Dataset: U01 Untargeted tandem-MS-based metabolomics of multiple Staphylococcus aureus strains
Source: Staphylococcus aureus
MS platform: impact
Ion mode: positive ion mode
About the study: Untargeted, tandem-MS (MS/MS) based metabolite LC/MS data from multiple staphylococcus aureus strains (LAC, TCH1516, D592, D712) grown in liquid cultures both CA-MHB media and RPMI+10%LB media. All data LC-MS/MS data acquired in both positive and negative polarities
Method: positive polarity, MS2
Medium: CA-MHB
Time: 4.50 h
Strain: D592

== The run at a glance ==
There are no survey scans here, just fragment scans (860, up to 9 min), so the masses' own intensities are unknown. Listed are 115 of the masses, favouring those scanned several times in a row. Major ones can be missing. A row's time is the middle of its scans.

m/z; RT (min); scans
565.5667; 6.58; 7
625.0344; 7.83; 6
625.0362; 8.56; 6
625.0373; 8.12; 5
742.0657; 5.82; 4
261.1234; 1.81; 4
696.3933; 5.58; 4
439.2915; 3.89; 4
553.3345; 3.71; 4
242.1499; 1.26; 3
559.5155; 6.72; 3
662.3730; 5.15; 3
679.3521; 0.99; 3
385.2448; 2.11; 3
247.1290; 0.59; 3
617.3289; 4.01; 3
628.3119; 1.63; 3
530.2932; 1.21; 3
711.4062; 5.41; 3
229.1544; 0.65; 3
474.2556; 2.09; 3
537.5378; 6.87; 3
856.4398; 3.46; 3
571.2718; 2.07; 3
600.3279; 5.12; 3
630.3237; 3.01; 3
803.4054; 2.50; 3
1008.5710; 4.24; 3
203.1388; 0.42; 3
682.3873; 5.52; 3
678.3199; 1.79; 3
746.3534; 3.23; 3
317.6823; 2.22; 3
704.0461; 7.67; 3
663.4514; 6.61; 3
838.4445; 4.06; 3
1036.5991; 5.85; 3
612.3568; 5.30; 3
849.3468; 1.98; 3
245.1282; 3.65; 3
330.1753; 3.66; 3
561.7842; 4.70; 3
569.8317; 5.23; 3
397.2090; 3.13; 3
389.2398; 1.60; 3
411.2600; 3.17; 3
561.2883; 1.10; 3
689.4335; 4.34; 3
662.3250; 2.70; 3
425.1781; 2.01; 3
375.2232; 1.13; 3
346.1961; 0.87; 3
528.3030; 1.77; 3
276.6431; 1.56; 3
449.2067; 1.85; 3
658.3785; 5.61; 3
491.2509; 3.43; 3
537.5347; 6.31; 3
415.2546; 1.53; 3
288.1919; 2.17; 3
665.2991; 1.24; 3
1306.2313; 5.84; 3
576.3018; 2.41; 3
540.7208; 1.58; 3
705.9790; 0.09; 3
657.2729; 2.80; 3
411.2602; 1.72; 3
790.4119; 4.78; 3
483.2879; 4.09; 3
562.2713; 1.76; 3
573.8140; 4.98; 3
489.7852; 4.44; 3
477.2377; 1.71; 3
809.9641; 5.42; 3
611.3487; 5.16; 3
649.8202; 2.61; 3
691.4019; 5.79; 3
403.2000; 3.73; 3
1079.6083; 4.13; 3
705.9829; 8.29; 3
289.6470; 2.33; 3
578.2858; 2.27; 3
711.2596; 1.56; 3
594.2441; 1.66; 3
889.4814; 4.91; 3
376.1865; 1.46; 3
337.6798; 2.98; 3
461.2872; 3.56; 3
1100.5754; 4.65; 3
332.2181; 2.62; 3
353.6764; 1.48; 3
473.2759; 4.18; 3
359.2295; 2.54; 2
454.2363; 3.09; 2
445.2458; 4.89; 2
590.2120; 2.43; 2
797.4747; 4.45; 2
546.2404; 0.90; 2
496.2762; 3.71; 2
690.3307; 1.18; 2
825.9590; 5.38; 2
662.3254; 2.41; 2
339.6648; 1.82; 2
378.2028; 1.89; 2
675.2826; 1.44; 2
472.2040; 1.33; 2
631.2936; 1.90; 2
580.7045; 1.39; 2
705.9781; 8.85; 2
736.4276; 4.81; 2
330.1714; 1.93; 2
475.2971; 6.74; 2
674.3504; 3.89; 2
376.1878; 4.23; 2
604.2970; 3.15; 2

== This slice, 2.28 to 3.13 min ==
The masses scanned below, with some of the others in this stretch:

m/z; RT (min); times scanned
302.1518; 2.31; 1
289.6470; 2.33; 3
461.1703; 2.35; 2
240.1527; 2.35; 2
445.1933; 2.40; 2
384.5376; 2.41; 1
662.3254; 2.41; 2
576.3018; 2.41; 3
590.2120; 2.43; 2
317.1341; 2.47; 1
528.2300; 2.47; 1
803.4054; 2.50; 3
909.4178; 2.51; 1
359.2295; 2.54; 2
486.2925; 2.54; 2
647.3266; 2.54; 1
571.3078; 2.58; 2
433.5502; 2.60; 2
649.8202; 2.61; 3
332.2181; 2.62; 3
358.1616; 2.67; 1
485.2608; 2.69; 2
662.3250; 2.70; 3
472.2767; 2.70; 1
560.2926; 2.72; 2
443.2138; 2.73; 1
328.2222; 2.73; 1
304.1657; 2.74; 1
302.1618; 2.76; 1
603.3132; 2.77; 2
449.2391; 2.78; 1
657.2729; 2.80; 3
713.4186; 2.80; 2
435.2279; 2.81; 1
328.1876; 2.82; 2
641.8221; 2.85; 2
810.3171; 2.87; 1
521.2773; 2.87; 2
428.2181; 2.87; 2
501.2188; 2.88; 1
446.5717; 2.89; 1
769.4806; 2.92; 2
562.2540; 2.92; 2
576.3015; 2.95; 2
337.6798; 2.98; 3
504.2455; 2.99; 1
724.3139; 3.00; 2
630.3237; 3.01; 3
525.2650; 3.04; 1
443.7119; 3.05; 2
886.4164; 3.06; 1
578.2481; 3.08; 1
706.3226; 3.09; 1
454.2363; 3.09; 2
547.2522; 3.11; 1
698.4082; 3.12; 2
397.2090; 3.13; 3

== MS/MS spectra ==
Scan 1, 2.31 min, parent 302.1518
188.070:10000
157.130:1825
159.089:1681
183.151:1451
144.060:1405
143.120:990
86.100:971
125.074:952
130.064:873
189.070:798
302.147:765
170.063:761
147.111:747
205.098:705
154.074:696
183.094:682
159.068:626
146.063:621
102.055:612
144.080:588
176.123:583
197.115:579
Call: Likely formula C16H19N3O3 ([M+H]+, ion C16H20N3O3+). A better scan would help confirm this. (p = 0.74).
Peaks:
- 302.147 = C16H20N3O3+ (precursor)
- 197.115 = C11H17O3+
- 188.070 = C11H10NO2+
- 147.111 = C6H15N2O2+
- 144.080 = C10H10N+
- 130.064 = C9H8N+
- 102.055 = C4H8NO2+
Chance of each structure for C16H19N3O3 [M+H]+:
- 0.15 prolyltryptophan, O=C(O)C(Cc1c[nH]c2ccccc12)NC(=O)C1CCCN1
- 0.85 something else

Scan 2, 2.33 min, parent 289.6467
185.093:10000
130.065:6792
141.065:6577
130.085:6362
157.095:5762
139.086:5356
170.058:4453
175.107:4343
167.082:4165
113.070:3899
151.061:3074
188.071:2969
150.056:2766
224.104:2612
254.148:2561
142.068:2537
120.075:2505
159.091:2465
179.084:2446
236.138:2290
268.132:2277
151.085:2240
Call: Formula: undetermined. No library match.

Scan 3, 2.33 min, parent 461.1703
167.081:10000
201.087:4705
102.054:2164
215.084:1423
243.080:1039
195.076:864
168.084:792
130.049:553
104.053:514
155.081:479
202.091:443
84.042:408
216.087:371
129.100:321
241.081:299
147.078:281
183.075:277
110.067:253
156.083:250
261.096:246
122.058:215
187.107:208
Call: Tentative composition C18H29N4O8S+. (p = 0.85).
Peaks:
- 201.087 = C8H13N2O4+
- 195.076 = C9H11N2O3+
- 167.081 = C8H11N2O2+
- 155.081 = C7H11N2O2+
- 130.049 = C5H8NO3+
- 104.053 = C4H10NS+
- 102.054 = C4H8NO2+

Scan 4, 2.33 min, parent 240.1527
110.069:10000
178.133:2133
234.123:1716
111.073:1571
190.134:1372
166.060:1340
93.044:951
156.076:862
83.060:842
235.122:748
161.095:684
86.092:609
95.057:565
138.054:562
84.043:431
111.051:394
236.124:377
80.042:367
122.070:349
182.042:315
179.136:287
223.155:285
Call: Fragments with one fitting formula: 83.060 C4H7N2+. Candidate ion formulas, none certain: C12H22N3S+, score 0.08. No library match.

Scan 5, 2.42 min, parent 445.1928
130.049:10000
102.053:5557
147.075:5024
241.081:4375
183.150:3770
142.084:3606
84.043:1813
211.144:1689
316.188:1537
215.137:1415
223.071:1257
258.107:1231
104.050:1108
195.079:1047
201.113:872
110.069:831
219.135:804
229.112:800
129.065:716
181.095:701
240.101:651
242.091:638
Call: Fragments with one fitting formula: 147.075 C5H11N2O3+, 130.049 C5H8NO3+, 102.053 C4H8NO2+. Formula: undetermined. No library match.

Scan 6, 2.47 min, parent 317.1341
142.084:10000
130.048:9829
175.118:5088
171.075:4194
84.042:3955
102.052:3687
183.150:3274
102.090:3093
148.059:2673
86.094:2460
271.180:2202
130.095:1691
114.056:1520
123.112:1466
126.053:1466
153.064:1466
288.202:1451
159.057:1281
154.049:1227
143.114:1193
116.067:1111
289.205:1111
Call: Likely formula C13H20N2O7 ([M+H]+, ion C13H21N2O7+). (p = 0.82). Class: Carboxylic acids and derivatives.
Peaks:
- 171.075 = C7H11N2O3+
- 154.049 = C7H8NO3+
- 153.064 = C7H9N2O2+
- 148.059 = C5H10NO4+
- 142.084 = C7H12NO2+
- 130.048 = C5H8NO3+
- 126.053 = C6H8NO2+
- 102.090 = C5H12NO+

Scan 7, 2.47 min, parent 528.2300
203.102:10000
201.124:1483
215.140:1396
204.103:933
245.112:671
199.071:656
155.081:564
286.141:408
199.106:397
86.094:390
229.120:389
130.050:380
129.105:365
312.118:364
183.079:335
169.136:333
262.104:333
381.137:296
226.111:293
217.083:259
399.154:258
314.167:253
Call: Tentative composition C22H34N5O10+. (p = 0.73).
Peaks:
- 286.141 = C17H20NO3+
- 245.112 = C10H17N2O5+
- 203.102 = C8H15N2O4+
- 199.071 = C8H11N2O4+
- 155.081 = C7H11N2O2+

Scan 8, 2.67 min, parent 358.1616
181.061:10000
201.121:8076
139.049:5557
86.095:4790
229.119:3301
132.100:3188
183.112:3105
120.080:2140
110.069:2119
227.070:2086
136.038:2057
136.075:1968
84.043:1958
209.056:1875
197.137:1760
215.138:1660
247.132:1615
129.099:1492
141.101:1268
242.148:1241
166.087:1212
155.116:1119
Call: Tentative composition C15H24N3O7+. A better scan would help confirm this. (p = 0.75).
Peaks:
- 242.148 = C11H20N3O3+
- 227.070 = C14H11O3+
- 215.138 = C10H19N2O3+
- 209.056 = C9H9N2O4+
- 201.121 = C9H17N2O3+
- 183.112 = C9H15N2O2+
- 181.061 = C8H9N2O3+
- 155.116 = C8H15N2O+
- 141.101 = C7H13N2O+
- 139.049 = C6H7N2O2+
- 136.075 = C8H10NO+
- 136.038 = C7H6NO2+
- 132.100 = C6H14NO2+
- 120.080 = C8H10N+
- 110.069 = C5H8N3+
- 86.095 = C5H12N+
- 84.043 = C4H6NO+

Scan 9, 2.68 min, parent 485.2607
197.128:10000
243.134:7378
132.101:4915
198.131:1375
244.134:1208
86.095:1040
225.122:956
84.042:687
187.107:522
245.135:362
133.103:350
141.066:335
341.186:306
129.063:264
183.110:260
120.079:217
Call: Tentative composition C22H37N4O8+. (p = 0.90).
Peaks:
- 243.134 = C11H19N2O4+
- 225.122 = C11H17N2O3+
- 197.128 = C10H17N2O2+
- 187.107 = C8H15N2O3+
- 132.101 = C6H14NO2+
- 86.095 = C5H12N+

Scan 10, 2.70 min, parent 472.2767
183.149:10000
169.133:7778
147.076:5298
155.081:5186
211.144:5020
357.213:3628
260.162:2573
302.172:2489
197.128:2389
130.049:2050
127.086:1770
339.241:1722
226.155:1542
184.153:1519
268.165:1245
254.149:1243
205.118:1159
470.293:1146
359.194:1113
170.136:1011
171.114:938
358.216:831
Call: Likely formula C21H37N5O7 ([M+H]+, ion C21H38N5O7+). (p = 0.80). Class: Polypeptides.
Peaks:
- 359.194 = C20H27N2O4+
- 302.172 = C18H24NO3+
- 260.162 = C16H22NO2+
- 254.149 = C12H20N3O3+
- 211.144 = C11H19N2O2+
- 205.118 = C8H17N2O4+
- 197.128 = C10H17N2O2+
- 183.149 = C10H19N2O+
- 171.114 = C13H15+
- 169.133 = C9H17N2O+
- 155.081 = C7H11N2O2+
- 147.076 = C5H11N2O3+
- 130.049 = C5H8NO3+
- 127.086 = C6H11N2O+

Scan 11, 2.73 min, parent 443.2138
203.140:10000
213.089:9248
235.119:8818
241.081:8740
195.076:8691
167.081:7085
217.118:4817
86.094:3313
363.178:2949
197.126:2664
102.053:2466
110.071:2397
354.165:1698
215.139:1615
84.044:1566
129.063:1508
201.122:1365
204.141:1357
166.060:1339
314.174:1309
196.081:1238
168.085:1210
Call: Tentative composition C19H31N4O8+. (p = 0.80).
Peaks:
- 354.165 = C16H24N3O6+ (loss of C3H7NO2)
- 241.081 = C10H13N2O5+
- 235.119 = C16H15N2+
- 217.118 = C9H17N2O4+
- 215.139 = C10H19N2O3+
- 213.089 = C14H13O2+
- 201.122 = C9H17N2O3+
- 197.126 = C10H17N2O2+
- 195.076 = C9H11N2O3+
- 167.081 = C8H11N2O2+
- 166.060 = C7H8N3O2+
- 110.071 = C5H8N3+
- 84.044 = C4H6NO+

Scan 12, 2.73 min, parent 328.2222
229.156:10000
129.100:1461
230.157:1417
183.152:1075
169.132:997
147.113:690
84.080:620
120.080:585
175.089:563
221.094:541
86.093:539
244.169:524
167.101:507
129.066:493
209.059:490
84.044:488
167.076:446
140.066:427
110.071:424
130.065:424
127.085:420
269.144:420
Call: Likely formula C16H29N3O4 ([M+H]+, ion C16H30N3O4+). (p = 0.87). Class: Carboxylic acids and derivatives.
Peaks:
- 169.132 = C9H17N2O+
- 167.101 = C5H15N2O4+
- 147.113 = C6H15N2O2+
- 130.065 = C9H8N+
- 129.066 = C5H9N2O2+
- 127.085 = C6H11N2O+
- 120.080 = C8H10N+
- 110.071 = C5H8N3+
- 84.080 = C5H10N+
- 84.044 = C4H6NO+
Chance of each structure for C16H29N3O4 [M+H]+:
- 0.29 CCC(C)C(NC(=O)C1CCCN1C(=O)C(N)C(C)C)C(=O)O
- 0.19 Diprotin B, CC(C)CC(NC(=O)C1CCCN1C(=O)C(N)C(C)C)C(=O)O
- 0.52 something else

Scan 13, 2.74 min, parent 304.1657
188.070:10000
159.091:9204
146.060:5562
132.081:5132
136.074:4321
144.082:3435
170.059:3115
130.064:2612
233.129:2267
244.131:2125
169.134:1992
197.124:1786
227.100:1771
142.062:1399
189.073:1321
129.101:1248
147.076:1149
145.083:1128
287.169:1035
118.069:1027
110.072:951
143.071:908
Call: [M+H]+ of C16H21N3O3; a weak lead is Val-trp, CC(C)C(N)C(=O)NC(Cc1c[nH]c2ccccc12)C(=O)O or something close to it. (p = 0.56). Class: Carboxylic acids and derivatives.
Peaks:
- 244.131 = C15H18NO2+ (loss of CH4N2O)
- 188.070 = C11H10NO2+
- 170.059 = C11H8NO+
- 159.091 = C10H11N2+
- 147.076 = C5H11N2O3+
- 146.060 = C9H8NO+
- 136.074 = C8H10NO+
- 132.081 = C9H10N+
- 130.064 = C9H8N+
- 129.101 = C6H13N2O+

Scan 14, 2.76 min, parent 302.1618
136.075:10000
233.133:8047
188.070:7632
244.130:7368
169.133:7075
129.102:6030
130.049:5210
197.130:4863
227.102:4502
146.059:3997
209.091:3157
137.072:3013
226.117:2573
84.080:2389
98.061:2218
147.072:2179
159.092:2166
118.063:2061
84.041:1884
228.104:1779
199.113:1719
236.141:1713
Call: Fragments with one fitting formula: 130.049 C5H8NO3+, 84.080 C5H10N+. Possible markers: 84.080 (lysine or pipecolate immonium). Formula: undetermined. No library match.

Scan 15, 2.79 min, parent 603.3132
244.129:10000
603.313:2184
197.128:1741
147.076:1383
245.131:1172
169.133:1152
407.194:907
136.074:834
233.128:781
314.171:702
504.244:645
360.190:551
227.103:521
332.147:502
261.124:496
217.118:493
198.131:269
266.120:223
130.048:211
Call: Likely CC(C)C(N)C(=O)N1CCCC1C(=O)NC(Cc1ccc(O)cc1)C(=O)N1CCCC1C(=O)NC(CCC(N)=O)C(=O)O or a close isomer (C29H42N6O8, [M+H]+). (p = 0.77).
Peaks:
- 603.313 = C29H43N6O8+ (precursor)
- 407.194 = C24H27N2O4+
- 360.190 = C19H26N3O4+
- 332.147 = C18H22NO5+
- 244.129 = C10H18N3O4+
- 233.128 = C13H17N2O2+
- 197.128 = C10H17N2O2+
- 169.133 = C9H17N2O+
- 147.076 = C5H11N2O3+
- 136.074 = C8H10NO+

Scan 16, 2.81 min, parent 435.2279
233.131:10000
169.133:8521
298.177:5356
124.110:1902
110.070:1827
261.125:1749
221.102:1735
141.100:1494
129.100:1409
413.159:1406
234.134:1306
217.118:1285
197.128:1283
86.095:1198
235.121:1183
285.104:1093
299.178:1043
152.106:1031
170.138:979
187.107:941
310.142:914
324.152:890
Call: Fragments with one fitting formula: 86.095 C5H12N+. Formula: undetermined. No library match.

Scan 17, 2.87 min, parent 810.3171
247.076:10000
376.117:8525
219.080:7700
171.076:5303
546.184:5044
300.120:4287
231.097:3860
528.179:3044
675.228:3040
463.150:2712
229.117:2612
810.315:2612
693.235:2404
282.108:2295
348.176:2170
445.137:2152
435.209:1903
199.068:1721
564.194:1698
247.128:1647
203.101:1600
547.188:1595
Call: Tentative composition C31H52N7O16S+. (p = 0.66).
Peaks:
- 810.315 = C31H52N7O16S+ (precursor)
- 171.076 = C7H11N2O3+
Chance of each structure for C31H51N7O16S [M+H]+:
- 0.12 CSCCC(NC(=O)C(N)CC(=O)O)C(=O)NC(CCC(=O)O)C(=O)NC(CO)C(=O)NC(C(=O)NC(CCC(=O)O)C(=O)NC(C(=O)O)C(C)C)C(C)O (in silico)
- 0.88 something else

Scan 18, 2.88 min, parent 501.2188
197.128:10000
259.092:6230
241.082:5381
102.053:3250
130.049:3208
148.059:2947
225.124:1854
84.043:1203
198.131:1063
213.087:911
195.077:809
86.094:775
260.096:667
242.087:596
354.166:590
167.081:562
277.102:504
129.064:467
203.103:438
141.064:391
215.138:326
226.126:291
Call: Likely formula C21H32N4O10 ([M+H]+, ion C21H33N4O10+). (p = 0.89). Class: Polypeptides.
Peaks:
- 277.102 = C10H17N2O7+
- 259.092 = C10H15N2O6+
- 241.082 = C10H13N2O5+
- 213.087 = C9H13N2O4+
- 197.128 = C10H17N2O2+
- 195.077 = C9H11N2O3+
- 167.081 = C8H11N2O2+
- 148.059 = C5H10NO4+
- 130.049 = C5H8NO3+
- 129.064 = C5H9N2O2+
- 86.094 = C5H12N+
Chance of each structure for C21H32N4O10 [M+H]+:
- 0.08 CC(C)CC(NC(=O)C1CCC(=O)N1)C(=O)NC(CCC(=O)O)C(=O)NC(CCC(=O)O)C(=O)O (in silico)
- 0.07 CCC(C)C(NC(=O)C1CCC(=O)N1)C(=O)NC(CCC(=O)O)C(=O)NC(CCC(=O)O)C(=O)O (in silico)
- 0.85 something else

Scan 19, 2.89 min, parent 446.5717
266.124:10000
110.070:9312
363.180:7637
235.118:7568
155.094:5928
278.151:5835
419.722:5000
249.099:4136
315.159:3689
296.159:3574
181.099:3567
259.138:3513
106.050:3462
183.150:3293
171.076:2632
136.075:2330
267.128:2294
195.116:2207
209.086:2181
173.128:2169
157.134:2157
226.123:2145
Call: Formula: undetermined. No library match.

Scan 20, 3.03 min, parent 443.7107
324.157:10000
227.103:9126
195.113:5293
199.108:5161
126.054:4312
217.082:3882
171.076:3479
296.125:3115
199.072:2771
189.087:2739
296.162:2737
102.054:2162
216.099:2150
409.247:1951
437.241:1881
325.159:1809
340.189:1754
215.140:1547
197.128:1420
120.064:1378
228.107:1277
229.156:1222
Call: Fragments with one fitting formula: 120.064 C4H10NO3+, 102.054 C4H8NO2+. Formula: undetermined. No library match.

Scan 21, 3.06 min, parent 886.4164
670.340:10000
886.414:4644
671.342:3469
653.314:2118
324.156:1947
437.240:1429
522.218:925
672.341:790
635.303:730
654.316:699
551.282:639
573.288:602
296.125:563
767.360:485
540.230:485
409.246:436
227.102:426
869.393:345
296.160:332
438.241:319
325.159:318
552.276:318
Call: Likely formula C37H59N9O16 ([M+H]+, ion C37H60N9O16+). (p = 0.80)

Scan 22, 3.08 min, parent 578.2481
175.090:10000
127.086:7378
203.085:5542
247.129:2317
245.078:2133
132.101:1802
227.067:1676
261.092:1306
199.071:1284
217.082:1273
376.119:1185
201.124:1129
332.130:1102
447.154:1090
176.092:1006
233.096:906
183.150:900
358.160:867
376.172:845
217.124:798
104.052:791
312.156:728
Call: Likely formula C23H39N5O10S ([M+H]+, ion C23H40N5O10S+). (p = 0.98).
Peaks:
- 376.119 = C15H22NO10+
- 217.124 = C11H21O2S+
- 217.082 = C8H13N2O5+
- 203.085 = C16H11+
- 199.071 = C8H11N2O4+
- 132.101 = C6H14NO2+
- 127.086 = C6H11N2O+
- 104.052 = C4H10NS+

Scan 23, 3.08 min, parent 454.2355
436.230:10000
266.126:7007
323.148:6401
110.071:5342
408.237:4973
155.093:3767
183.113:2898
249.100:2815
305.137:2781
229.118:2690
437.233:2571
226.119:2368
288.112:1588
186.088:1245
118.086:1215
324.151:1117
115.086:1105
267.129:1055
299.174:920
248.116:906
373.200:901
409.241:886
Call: Fragments with one fitting formula: 118.086 C5H12NO2+, 115.086 C5H11N2O+. Formula: undetermined. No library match.

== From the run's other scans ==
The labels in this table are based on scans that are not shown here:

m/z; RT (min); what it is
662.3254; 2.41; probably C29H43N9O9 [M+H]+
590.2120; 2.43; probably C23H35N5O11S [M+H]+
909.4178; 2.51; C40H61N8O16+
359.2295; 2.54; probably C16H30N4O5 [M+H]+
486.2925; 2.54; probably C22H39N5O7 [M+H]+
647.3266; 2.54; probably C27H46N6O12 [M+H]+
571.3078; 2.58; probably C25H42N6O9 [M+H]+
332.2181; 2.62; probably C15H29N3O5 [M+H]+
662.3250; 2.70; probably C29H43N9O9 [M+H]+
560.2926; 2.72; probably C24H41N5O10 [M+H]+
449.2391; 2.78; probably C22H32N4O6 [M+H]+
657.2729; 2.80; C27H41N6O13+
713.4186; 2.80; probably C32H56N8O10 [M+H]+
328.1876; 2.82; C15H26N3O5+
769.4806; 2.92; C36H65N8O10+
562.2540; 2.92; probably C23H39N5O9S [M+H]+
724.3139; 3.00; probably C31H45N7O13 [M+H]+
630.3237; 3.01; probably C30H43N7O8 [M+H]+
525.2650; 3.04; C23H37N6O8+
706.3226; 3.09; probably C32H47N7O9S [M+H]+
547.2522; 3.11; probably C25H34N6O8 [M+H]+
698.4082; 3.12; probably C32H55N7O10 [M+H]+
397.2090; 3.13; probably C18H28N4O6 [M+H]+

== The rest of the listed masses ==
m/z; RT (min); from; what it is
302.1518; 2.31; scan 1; probably C16H19N3O3 [M+H]+
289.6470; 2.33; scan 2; unlabelled
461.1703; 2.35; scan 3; tentatively C18H29N4O8S+
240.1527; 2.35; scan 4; unlabelled
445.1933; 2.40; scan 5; unlabelled
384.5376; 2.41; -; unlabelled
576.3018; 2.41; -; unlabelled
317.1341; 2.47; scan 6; probably C13H20N2O7 [M+H]+
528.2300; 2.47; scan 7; tentatively C22H34N5O10+
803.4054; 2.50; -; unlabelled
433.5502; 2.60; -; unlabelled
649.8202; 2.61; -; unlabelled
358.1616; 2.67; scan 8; tentatively C15H24N3O7+
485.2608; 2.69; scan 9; tentatively C22H37N4O8+
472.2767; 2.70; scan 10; probably C21H37N5O7 [M+H]+
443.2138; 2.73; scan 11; tentatively C19H31N4O8+
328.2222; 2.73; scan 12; probably C16H29N3O4 [M+H]+
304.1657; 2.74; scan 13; tentatively Val-trp or an isomer, C16H21N3O3 [M+H]+
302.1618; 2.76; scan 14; unlabelled
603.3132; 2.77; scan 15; likely CC(C)C(N)C(=O)N1CCCC1C(=O)NC(Cc1ccc(O)cc1)C(=O)N1CCCC1C(=O)NC(CCC(N)=O)C(=O)O or an isomer, C29H42N6O8 [M+H]+
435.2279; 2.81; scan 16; unlabelled
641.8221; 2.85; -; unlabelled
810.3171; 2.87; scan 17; tentatively C31H52N7O16S+
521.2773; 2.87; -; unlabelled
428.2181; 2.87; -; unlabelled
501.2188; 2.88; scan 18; probably C21H32N4O10 [M+H]+
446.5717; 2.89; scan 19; unlabelled
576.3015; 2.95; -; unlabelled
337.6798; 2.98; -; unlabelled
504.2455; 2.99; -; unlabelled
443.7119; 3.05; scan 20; unlabelled
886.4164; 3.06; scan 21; probably C37H59N9O16 [M+H]+
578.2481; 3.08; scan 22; probably C23H39N5O10S [M+H]+
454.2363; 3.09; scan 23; unlabelled